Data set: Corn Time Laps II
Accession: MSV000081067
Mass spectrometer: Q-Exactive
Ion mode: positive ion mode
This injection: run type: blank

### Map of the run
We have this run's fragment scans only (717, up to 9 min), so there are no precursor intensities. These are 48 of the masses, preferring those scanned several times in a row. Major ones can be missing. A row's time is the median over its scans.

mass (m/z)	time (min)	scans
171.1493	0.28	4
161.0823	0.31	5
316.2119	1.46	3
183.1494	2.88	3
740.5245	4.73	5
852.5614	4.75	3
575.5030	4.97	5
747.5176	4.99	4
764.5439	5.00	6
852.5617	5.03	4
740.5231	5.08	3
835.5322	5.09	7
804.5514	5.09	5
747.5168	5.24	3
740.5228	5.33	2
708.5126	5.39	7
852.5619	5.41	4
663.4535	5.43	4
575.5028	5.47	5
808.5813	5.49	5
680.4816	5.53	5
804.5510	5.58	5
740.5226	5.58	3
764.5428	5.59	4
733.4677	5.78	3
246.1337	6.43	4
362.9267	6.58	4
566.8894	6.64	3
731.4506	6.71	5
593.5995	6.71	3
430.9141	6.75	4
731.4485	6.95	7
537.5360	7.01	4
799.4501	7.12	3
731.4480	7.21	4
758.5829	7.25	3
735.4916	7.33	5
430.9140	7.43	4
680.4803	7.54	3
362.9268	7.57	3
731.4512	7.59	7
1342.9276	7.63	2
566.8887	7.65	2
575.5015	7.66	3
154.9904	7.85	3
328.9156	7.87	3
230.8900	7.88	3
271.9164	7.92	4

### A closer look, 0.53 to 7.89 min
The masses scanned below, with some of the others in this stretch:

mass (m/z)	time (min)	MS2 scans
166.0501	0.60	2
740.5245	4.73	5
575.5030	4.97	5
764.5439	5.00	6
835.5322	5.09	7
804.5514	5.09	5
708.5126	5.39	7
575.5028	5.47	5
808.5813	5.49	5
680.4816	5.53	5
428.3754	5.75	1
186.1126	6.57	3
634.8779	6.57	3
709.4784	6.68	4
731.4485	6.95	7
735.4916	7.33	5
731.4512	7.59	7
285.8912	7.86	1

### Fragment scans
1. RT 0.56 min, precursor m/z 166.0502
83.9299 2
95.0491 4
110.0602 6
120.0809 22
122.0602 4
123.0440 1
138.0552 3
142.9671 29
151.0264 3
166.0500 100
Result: Likely formula C8H7NO3 ([M+H]+, ion C8H8NO3+).

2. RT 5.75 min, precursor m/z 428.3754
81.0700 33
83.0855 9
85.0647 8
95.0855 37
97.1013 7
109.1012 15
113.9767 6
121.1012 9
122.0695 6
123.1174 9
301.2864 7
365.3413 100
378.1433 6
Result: By mass alone: 123.1174 C9H15+, 121.1012 C9H13+, 109.1012 C8H13+, 97.1013 C7H13+, 95.0855 C7H11+, 85.0647 C5H9O+, 83.0855 C6H11+, 81.0700 C6H9+. Tentative formulas, best first: C25H50NO4+ 0.35.

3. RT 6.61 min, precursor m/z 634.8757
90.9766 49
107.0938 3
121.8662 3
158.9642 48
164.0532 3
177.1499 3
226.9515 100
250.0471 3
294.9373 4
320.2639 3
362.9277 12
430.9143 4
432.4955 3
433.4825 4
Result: Reads as salt cluster ion. Confidence 0.80.

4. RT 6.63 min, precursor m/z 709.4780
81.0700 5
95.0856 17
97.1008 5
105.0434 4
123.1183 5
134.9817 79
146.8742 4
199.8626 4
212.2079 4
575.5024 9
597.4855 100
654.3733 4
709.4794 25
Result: Likely formula C38H71O8P ([M+Na]+, ion C38H71NaO8P+). Confidence 0.97. Likely class: Glycerophospholipids.
Fragment ions:
709.4794 precursor
134.9817 CH5NaO4P+
97.1008 C7H13+
95.0856 C7H11+
81.0700 C6H9+

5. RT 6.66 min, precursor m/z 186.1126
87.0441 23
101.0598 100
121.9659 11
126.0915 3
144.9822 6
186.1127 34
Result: Composition C9H16NO3+; not identified further. Confidence 0.99.
Fragment ions:
186.1127 precursor
101.0598 C5H9O2+ loss of C4H7NO
87.0441 C4H7O2+ loss of C5H9NO

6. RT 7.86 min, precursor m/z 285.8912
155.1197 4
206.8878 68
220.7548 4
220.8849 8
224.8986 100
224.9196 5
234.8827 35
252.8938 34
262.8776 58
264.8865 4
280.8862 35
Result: Reads as inorganic or metal-containing ion. Confidence 0.80.

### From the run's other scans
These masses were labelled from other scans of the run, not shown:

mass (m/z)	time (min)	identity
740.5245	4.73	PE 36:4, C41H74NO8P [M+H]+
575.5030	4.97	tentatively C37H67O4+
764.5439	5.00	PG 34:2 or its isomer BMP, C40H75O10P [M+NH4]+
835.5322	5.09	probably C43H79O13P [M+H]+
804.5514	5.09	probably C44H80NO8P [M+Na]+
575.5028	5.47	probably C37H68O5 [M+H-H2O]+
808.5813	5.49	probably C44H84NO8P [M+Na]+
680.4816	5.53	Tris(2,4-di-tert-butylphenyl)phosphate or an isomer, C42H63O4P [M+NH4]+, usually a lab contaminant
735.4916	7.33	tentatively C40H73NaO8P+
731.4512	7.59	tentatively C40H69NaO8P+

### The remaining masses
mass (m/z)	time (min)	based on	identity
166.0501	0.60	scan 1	probably C8H7NO3 [M+H]+
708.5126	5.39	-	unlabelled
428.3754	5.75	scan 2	unlabelled
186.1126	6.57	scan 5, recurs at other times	C9H16NO3+ (perhaps background, or a peak's tail)
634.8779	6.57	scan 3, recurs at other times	probably a salt cluster ion (perhaps background, or a peak's tail)
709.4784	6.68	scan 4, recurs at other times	probably C38H71O8P [M+Na]+ (perhaps background, or a peak's tail)
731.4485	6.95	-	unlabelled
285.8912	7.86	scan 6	probably an inorganic or metal-containing ion